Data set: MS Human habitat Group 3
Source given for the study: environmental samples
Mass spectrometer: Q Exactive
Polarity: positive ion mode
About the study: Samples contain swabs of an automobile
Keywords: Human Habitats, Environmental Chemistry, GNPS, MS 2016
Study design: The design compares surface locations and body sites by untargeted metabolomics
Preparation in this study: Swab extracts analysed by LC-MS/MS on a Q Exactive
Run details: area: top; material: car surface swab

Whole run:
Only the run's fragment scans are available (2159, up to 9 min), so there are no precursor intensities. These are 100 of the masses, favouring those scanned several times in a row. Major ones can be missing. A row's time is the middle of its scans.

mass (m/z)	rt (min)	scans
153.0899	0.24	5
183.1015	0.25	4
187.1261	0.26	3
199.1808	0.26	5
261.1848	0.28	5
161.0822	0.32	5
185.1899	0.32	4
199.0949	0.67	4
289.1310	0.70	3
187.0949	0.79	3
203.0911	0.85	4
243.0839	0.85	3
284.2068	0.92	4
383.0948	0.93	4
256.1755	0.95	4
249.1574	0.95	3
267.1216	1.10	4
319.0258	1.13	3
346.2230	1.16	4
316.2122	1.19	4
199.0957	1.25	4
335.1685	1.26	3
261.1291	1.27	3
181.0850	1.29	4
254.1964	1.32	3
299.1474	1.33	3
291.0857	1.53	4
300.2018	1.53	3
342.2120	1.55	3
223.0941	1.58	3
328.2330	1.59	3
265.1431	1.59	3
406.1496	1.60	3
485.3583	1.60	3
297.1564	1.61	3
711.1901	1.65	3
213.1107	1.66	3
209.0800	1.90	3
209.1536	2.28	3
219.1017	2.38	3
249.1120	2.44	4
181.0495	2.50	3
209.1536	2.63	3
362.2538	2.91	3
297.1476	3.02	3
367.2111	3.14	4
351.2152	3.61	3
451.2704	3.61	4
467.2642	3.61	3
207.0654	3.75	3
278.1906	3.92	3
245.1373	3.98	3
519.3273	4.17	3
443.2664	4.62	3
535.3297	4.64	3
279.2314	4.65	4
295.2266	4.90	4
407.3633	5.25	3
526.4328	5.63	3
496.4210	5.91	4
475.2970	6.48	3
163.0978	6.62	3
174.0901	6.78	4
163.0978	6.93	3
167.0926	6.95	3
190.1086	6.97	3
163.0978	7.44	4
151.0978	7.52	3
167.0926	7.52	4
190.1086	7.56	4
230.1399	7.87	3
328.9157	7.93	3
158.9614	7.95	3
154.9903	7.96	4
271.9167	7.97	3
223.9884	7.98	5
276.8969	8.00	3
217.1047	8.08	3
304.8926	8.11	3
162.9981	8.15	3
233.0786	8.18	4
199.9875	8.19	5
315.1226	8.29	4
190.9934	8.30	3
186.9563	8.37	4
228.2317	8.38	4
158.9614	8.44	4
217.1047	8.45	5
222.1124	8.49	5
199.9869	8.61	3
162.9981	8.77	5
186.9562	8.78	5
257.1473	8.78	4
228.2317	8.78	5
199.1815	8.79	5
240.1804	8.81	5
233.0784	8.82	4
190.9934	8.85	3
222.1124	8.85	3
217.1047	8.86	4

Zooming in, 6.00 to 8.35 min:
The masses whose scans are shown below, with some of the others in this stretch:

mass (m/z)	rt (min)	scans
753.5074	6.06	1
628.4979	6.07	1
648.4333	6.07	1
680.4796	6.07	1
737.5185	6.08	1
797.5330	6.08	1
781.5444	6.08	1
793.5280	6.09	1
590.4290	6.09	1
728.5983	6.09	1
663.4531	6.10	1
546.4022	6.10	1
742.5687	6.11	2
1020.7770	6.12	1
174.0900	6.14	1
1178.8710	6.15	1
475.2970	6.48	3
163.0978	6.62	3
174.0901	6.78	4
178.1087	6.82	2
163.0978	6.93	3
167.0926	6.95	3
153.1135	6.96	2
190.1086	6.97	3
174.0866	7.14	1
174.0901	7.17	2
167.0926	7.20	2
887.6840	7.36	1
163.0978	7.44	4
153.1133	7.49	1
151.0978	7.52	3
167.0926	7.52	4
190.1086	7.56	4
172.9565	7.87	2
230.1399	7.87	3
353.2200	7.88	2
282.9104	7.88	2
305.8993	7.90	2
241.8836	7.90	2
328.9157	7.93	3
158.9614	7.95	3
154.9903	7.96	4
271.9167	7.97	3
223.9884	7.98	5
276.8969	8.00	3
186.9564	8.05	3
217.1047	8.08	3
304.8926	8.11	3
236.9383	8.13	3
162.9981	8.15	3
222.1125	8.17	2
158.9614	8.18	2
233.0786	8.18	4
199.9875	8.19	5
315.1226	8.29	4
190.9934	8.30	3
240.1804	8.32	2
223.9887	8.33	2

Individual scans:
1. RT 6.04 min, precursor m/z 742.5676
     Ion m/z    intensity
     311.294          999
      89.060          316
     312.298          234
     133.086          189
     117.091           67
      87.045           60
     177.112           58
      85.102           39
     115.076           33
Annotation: [M+NH4]+ of C38H76O12; a weak lead is CCCCCCCCCCCCCCCCCC(=O)OCCOCCOCCOCCOCCOCCOCCOCCOCCOCCO or something close to it. Class: Fatty Acyls.
Peak formulas, by exact mass: 87.045 C4H7O2+; 89.060 C4H9O2+; 117.091 C6H13O2+; 177.112 C8H17O4+; 311.294 C20H39O2+

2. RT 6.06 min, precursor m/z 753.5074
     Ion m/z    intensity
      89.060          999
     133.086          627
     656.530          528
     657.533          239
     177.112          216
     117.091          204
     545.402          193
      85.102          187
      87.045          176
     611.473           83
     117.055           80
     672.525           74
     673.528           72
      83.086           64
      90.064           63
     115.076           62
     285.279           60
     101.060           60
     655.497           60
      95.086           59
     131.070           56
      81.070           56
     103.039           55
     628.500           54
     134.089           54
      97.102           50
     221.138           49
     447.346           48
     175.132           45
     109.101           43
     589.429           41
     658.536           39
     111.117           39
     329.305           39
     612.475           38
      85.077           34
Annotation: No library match. No confident formula. Fragments with one fitting formula: 131.070 C6H11O3+, 117.091 C6H13O2+, 117.055 C5H9O3+, 115.076 C6H11O2+, 103.039 C4H7O3+, 101.060 C5H9O2+, 97.102 C7H13+, 95.086 C7H11+, 89.060 C4H9O2+, 87.045 C4H7O2+, 85.102 C6H13+, 83.086 C6H11+, 81.070 C6H9+.

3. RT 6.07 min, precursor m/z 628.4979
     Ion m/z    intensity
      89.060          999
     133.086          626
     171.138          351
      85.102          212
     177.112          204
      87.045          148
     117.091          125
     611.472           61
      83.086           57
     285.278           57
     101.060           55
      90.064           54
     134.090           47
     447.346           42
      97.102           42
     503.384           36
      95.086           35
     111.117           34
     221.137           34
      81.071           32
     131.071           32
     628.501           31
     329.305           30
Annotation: [M+NH4]+ of C32H66O10; a weak lead is CCCCCCCCCCCCCCOCCOCCOCCOCCOCCOCCOCCOCCOCCO or something close to it. Class: Organooxygen compounds.
Peak formulas, by exact mass: 83.086 C6H11+; 85.102 C6H13+; 87.045 C4H7O2+; 89.060 C4H9O2+; 97.102 C7H13+; 101.060 C5H9O2+; 117.091 C6H13O2+; 171.138 C10H19O2+; 177.112 C8H17O4+; 285.278 C18H37O2+; 628.501 C32H70NO10+ precursor

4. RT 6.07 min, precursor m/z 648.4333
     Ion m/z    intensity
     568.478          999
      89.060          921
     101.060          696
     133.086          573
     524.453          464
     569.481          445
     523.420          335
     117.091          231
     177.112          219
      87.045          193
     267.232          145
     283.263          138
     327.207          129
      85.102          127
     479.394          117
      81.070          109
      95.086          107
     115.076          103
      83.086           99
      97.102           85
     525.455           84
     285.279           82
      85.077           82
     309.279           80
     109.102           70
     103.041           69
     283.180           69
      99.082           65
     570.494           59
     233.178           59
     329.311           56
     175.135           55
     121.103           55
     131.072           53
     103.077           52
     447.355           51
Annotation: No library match. No confident formula. Mass differences fit SO3 to 568.478. Fragments with one fitting formula: 117.091 C6H13O2+, 115.076 C6H11O2+, 109.102 C8H13+, 101.060 C5H9O2+, 97.102 C7H13+, 95.086 C7H11+, 89.060 C4H9O2+, 87.045 C4H7O2+, 85.102 C6H13+, 85.077 C4H9N2+, 83.086 C6H11+, 81.070 C6H9+.

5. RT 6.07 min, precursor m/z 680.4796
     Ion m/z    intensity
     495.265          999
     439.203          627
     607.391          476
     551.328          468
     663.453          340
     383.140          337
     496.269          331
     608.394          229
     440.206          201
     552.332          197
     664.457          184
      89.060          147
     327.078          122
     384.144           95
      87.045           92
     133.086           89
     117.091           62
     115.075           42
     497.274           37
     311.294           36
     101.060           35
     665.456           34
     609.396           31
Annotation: Likely Tris(2,4-di-tert-butylphenyl)phosphate, CC(C)(C)c1ccc(OP(=O)(Oc2ccc(C(C)(C)C)cc2C(C)(C)C)Oc2ccc(C(C)(C)C)cc2C(C)(C)C)c(C(C)(C)C)c1 (C42H63O4P, [M+NH4]+). Class: Organic phosphoric acids and derivatives.
Structure candidates for C42H63O4P [M+NH4]+, most likely first: Tris(2,4-di-tert-butylphenyl)phosphate, CC(C)(C)c1ccc(OP(=O)(Oc2ccc(C(C)(C)C)cc2C(C)(C)C)Oc2ccc(C(C)(C)C)cc2C(C)(C)C)c(C(C)(C)C)c1: 84%; other: 16%
Peak formulas, by exact mass: 327.078 C18H16O4P+; 383.140 C22H24O4P+; 439.203 C26H32O4P+; 495.265 C30H40O4P+; 551.328 C34H48O4P+; 607.391 C38H56O4P+; 663.453 C42H64O4P+

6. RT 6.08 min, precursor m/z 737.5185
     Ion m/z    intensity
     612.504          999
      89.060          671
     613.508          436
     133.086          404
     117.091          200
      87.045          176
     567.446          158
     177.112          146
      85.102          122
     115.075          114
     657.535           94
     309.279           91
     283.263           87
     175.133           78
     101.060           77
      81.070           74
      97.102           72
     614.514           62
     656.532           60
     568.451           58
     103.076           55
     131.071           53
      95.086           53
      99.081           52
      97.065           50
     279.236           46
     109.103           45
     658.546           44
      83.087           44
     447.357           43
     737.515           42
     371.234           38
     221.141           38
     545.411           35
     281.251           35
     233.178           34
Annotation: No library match. No confident formula. Fragments with one fitting formula: 131.071 C6H11O3+, 117.091 C6H13O2+, 115.075 C6H11O2+, 103.076 C5H11O2+, 101.060 C5H9O2+, 99.081 C6H11O+, 97.102 C7H13+, 97.065 C6H9O+, 95.086 C7H11+, 89.060 C4H9O2+, 87.045 C4H7O2+, 85.102 C6H13+, 81.070 C6H9+.

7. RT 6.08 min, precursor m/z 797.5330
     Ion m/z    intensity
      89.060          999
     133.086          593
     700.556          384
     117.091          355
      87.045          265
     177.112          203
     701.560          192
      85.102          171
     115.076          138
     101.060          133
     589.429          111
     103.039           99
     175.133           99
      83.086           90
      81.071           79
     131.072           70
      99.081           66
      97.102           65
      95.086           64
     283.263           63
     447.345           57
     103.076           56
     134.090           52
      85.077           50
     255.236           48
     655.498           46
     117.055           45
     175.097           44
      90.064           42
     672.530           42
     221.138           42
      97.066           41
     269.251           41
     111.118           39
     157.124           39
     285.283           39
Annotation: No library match. No confident formula. Fragments with one fitting formula: 117.091 C6H13O2+, 115.076 C6H11O2+, 103.076 C5H11O2+, 103.039 C4H7O3+, 101.060 C5H9O2+, 99.081 C6H11O+, 97.102 C7H13+, 95.086 C7H11+, 89.060 C4H9O2+, 87.045 C4H7O2+, 85.102 C6H13+, 85.077 C4H9N2+, 83.086 C6H11+, 81.071 C6H9+.

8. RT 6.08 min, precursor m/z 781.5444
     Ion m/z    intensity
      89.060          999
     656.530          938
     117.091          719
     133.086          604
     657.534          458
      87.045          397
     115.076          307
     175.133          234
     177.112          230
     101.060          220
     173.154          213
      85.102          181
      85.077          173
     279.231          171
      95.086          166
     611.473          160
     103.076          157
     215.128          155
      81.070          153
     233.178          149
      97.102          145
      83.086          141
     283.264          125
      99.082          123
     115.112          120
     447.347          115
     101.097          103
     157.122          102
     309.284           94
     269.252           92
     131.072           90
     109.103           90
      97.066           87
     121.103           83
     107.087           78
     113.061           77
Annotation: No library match. No confident formula. Fragments with one fitting formula: 173.154 C10H21O2+, 157.122 C9H17O2+, 117.091 C6H13O2+, 115.112 C7H15O+, 115.076 C6H11O2+, 103.076 C5H11O2+, 101.097 C6H13O+, 101.060 C5H9O2+, 97.102 C7H13+, 95.086 C7H11+, 89.060 C4H9O2+, 87.045 C4H7O2+, 85.102 C6H13+, 85.077 C4H9N2+, 83.086 C6H11+, 81.070 C6H9+.

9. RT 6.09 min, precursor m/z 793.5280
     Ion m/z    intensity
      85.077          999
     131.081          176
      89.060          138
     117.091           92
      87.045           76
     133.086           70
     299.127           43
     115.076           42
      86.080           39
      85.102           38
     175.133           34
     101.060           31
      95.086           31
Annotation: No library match. No confident formula. Fragments with one fitting formula: 131.081 C5H11N2O2+, 117.091 C6H13O2+, 89.060 C4H9O2+, 87.045 C4H7O2+, 85.077 C4H9N2+.

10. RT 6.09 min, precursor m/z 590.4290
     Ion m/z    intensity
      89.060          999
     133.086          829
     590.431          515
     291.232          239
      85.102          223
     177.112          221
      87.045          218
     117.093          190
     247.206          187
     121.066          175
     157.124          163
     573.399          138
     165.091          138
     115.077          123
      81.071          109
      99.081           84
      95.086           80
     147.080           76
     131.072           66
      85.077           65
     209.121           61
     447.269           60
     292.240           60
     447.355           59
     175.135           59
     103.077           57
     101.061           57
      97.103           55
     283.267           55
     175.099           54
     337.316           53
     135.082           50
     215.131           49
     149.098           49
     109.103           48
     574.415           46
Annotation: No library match. No confident formula. Fragments with one fitting formula: 99.081 C6H11O+, 95.086 C7H11+, 89.060 C4H9O2+, 87.045 C4H7O2+, 85.102 C6H13+.

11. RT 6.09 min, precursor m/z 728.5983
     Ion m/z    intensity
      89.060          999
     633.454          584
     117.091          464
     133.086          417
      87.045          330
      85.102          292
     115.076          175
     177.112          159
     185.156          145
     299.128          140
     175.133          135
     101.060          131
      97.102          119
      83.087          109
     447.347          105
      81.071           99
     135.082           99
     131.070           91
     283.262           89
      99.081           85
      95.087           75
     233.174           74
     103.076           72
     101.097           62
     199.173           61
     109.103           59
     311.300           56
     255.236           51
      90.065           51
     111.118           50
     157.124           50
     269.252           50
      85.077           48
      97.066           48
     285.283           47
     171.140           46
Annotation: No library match. No confident formula. Fragments with one fitting formula: 131.070 C6H11O3+, 117.091 C6H13O2+, 115.076 C6H11O2+, 103.076 C5H11O2+, 101.097 C6H13O+, 101.060 C5H9O2+, 99.081 C6H11O+, 97.102 C7H13+, 89.060 C4H9O2+, 87.045 C4H7O2+, 85.102 C6H13+, 81.071 C6H9+.

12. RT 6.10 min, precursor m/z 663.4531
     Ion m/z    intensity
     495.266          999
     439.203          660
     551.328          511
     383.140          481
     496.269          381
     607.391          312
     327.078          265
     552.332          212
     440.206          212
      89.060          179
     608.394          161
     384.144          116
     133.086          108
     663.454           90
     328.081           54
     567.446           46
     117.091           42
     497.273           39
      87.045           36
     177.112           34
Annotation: Comes out with scan 5, and together they fit one molecule, C42H63O4P, as [M+NH4]+ there and [M+H]+ here. C42H63O4P, seen as [M+H]+. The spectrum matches Tris(2,4-di-tert-butylphenyl)phosphate, CC(C)(C)c1ccc(OP(=O)(Oc2ccc(C(C)(C)C)cc2C(C)(C)C)Oc2ccc(C(C)(C)C)cc2C(C)(C)C)c(C(C)(C)C)c1 (MSI level 2). Regioisomers cannot be ruled out by MS2. Compound class: Organic acids and derivatives > Organic phosphoric acids and derivatives.
Peak formulas, by exact mass: 327.078 C18H16O4P+; 383.140 C22H24O4P+; 439.203 C26H32O4P+; 495.266 C30H40O4P+; 551.328 C34H48O4P+; 607.391 C38H56O4P+; 663.454 C42H64O4P+ precursor

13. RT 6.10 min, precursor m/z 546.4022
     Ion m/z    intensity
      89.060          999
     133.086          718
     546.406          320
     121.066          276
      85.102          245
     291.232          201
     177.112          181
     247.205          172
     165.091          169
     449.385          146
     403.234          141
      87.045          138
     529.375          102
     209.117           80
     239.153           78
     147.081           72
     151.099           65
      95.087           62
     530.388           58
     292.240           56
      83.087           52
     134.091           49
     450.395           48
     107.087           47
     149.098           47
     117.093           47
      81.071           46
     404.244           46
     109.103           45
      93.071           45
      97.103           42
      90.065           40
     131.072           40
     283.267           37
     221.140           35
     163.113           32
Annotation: [M+NH4]+ of C29H52O8; a weak lead is CCCCCCCCCc1ccc(OCCOCCOCCOCCOCCOCCOCCO)cc1 or something close to it. Class: Benzene and substituted derivatives.
Structure candidates for C29H52O8 [M+NH4]+, most likely first: CCCCCCCCCc1ccc(OCCOCCOCCOCCOCCOCCOCCO)cc1: 22%; CCCCCCC(C)(C)c1ccc(OCCOCCOCCOCCOCCOCCOCCO)cc1: 18%; other: 60%
Peak formulas, by exact mass: 85.102 C6H13+; 87.045 C4H7O2+; 147.081 C10H11O+; 165.091 C10H13O2+; 209.117 C12H17O3+; 247.205 C17H27O+; 291.232 C19H31O2+; 403.234 C20H35O8+; 449.385 C25H53O6+; 450.395 C28H52NO3+; 529.375 C29H53O8+; 546.406 C29H56NO8+ precursor

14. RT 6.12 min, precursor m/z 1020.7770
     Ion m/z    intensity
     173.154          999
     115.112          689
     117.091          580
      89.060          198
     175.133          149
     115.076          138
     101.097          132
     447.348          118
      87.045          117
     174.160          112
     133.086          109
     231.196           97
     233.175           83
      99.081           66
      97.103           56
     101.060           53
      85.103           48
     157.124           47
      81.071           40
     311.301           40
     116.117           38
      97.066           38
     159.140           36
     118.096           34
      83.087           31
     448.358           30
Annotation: Tentative composition C52H110NO17+.
Structure candidates for C52H106O17 [M+NH4]+, most likely first: CCCCOCC(C)OCC(C)OCC(C)OCC(C)OCC(C)OCC(C)OCC(C)OCC(C)OCC(C)OCC(C)OCC(C)OCC(C)OCC(C)OCC(C)OCC(C)OCC(C)O: 48%; other: 52%
Peak formulas, by exact mass: 87.045 C4H7O2+; 89.060 C4H9O2+; 99.081 C6H11O+; 101.060 C5H9O2+; 101.097 C6H13O+; 115.076 C6H11O2+; 115.112 C7H15O+; 117.091 C6H13O2+; 173.154 C10H21O2+; 175.133 C9H19O3+; 231.196 C13H27O3+; 233.175 C12H25O4+; 447.348 C28H47O4+

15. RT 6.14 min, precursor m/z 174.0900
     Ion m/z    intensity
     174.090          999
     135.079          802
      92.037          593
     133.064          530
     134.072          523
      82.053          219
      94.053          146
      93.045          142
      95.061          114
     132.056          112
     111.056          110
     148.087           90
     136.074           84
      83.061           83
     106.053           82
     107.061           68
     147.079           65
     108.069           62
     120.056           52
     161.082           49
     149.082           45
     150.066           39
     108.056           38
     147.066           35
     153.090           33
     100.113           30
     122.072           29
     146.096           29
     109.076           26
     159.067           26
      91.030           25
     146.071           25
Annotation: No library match. No confident formula. Fragments with one fitting formula: 161.082 C8H9N4+, 134.072 C7H8N3+, 132.056 C7H6N3+, 120.056 C6H6N3+, 107.061 C6H7N2+, 95.061 C5H7N2+.

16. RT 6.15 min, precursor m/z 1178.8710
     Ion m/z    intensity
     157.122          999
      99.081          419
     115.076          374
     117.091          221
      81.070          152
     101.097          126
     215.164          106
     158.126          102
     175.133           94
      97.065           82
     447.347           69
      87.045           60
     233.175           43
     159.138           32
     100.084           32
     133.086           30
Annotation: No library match. No confident formula. Fragments with one fitting formula: 157.122 C9H17O2+, 117.091 C6H13O2+, 115.076 C6H11O2+, 101.097 C6H13O+, 99.081 C6H11O+, 97.065 C6H9O+, 87.045 C4H7O2+, 81.070 C6H9+.

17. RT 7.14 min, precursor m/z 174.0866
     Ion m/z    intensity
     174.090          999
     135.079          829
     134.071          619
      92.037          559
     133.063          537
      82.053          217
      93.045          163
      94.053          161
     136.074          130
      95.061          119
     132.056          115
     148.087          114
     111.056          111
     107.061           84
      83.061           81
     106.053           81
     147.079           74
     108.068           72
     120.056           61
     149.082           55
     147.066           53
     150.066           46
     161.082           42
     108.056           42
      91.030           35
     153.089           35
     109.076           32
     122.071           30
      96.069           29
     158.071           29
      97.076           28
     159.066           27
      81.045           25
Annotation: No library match. No confident formula. Fragments with one fitting formula: 111.056 C5H7N2O+, 108.056 C5H6N3+, 107.061 C6H7N2+, 95.061 C5H7N2+, 83.061 C4H7N2+.

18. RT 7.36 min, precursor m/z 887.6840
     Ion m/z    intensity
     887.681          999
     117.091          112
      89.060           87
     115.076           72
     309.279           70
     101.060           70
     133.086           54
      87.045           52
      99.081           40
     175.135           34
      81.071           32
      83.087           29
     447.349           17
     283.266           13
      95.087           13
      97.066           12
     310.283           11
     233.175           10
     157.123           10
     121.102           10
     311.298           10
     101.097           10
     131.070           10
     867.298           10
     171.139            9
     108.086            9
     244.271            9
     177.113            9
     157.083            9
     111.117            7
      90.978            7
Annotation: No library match. No confident formula. Fragments with one fitting formula: 157.123 C9H17O2+, 131.070 C6H11O3+, 117.091 C6H13O2+, 115.076 C6H11O2+, 111.117 C8H15+, 101.097 C6H13O+, 101.060 C5H9O2+, 97.066 C6H9O+, 89.060 C4H9O2+.

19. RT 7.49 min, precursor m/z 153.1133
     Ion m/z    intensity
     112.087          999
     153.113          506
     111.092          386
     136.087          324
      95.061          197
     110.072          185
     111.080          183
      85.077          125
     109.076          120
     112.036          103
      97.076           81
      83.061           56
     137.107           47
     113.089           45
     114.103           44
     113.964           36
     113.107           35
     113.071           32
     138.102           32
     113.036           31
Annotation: Composition C7H13N4+; not identified further. This scan alone may not settle the call.
Peak formulas, by exact mass: 83.061 C4H7N2+; 85.077 C4H9N2+; 95.061 C5H7N2+; 97.076 C5H9N2+; 109.076 C6H9N2+; 110.072 C5H8N3+; 111.092 C6H11N2+; 112.087 C5H10N3+; 114.103 C5H12N3+; 136.087 C7H10N3+; 153.113 C7H13N4+ precursor

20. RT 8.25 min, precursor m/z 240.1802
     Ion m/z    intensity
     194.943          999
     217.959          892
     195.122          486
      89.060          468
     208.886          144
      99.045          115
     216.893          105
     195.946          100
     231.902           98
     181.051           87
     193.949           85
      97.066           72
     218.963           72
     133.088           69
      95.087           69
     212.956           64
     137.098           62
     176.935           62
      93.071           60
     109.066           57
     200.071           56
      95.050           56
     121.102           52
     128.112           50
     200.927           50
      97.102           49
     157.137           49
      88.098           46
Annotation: Ion C10H26NO5+, likely [M+NH4]+ of C10H22O5; structure open. Much of the strong signal is not assigned to this ion.

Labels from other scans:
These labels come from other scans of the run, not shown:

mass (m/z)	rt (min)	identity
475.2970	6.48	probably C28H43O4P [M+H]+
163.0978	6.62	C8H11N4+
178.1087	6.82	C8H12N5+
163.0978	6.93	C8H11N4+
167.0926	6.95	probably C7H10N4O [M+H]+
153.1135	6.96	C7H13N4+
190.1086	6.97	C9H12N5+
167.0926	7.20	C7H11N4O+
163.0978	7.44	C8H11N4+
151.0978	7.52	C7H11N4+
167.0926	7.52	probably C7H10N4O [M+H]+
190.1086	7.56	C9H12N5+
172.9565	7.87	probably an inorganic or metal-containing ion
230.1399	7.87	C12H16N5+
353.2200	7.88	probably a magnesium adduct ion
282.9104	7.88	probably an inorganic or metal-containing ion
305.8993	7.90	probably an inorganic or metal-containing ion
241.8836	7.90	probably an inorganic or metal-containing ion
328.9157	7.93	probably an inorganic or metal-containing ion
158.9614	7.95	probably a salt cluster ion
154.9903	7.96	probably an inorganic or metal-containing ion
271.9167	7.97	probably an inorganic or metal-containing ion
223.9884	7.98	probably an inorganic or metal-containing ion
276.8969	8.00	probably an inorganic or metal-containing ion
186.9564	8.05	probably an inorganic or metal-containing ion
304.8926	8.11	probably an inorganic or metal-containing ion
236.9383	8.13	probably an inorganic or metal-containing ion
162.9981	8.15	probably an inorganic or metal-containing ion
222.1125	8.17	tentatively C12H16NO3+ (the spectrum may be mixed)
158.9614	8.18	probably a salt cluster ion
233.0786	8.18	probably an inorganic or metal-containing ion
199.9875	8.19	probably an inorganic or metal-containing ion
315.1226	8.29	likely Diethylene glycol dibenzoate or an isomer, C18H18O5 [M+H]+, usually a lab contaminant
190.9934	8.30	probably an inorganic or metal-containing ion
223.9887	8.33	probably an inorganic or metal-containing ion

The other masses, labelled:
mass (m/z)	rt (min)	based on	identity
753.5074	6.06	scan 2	unknown
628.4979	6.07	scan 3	tentatively CCCCCCCCCCCCCCOCCOCCOCCOCCOCCOCCOCCOCCOCCO or an isomer, C32H66O10 [M+NH4]+, usually a lab contaminant
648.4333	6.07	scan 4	unknown
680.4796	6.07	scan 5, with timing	probably [M+NH4]+ of the molecule that gives 663.4531 (putatively Tris(2,4-di-tert-butylphenyl)phosphate), usually a lab contaminant
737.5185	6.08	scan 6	unknown
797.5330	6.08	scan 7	unknown
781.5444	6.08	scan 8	unknown
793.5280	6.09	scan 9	unknown
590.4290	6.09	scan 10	unknown
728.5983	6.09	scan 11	unknown
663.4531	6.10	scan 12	putatively Tris(2,4-di-tert-butylphenyl)phosphate, C42H63O4P [M+H]+, usually a lab contaminant
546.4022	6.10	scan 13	tentatively CCCCCCCCCc1ccc(OCCOCCOCCOCCOCCOCCOCCO)cc1 or an isomer, C29H52O8 [M+NH4]+, usually a lab contaminant
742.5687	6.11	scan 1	tentatively CCCCCCCCCCCCCCCCCC(=O)OCCOCCOCCOCCOCCOCCOCCOCCOCCOCCO or an isomer, C38H76O12 [M+NH4]+, usually a lab contaminant
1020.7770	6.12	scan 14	tentatively C52H110NO17+
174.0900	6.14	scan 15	unknown
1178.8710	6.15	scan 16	unknown
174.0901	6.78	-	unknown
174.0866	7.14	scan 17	unknown
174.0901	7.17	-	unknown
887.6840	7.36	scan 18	unknown
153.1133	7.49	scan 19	probably C7H13N4+
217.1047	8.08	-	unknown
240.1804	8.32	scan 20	probably C10H22O5 [M+NH4]+ (the spectrum may be mixed)

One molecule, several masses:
- At 6.10 min, 2 masses probably come from one molecule, putatively Tris(2,4-di-tert-butylphenyl)phosphate (C42H63O4P), usually a lab contaminant: 663.4531 [M+H]+ and 680.4796 [M+NH4]+.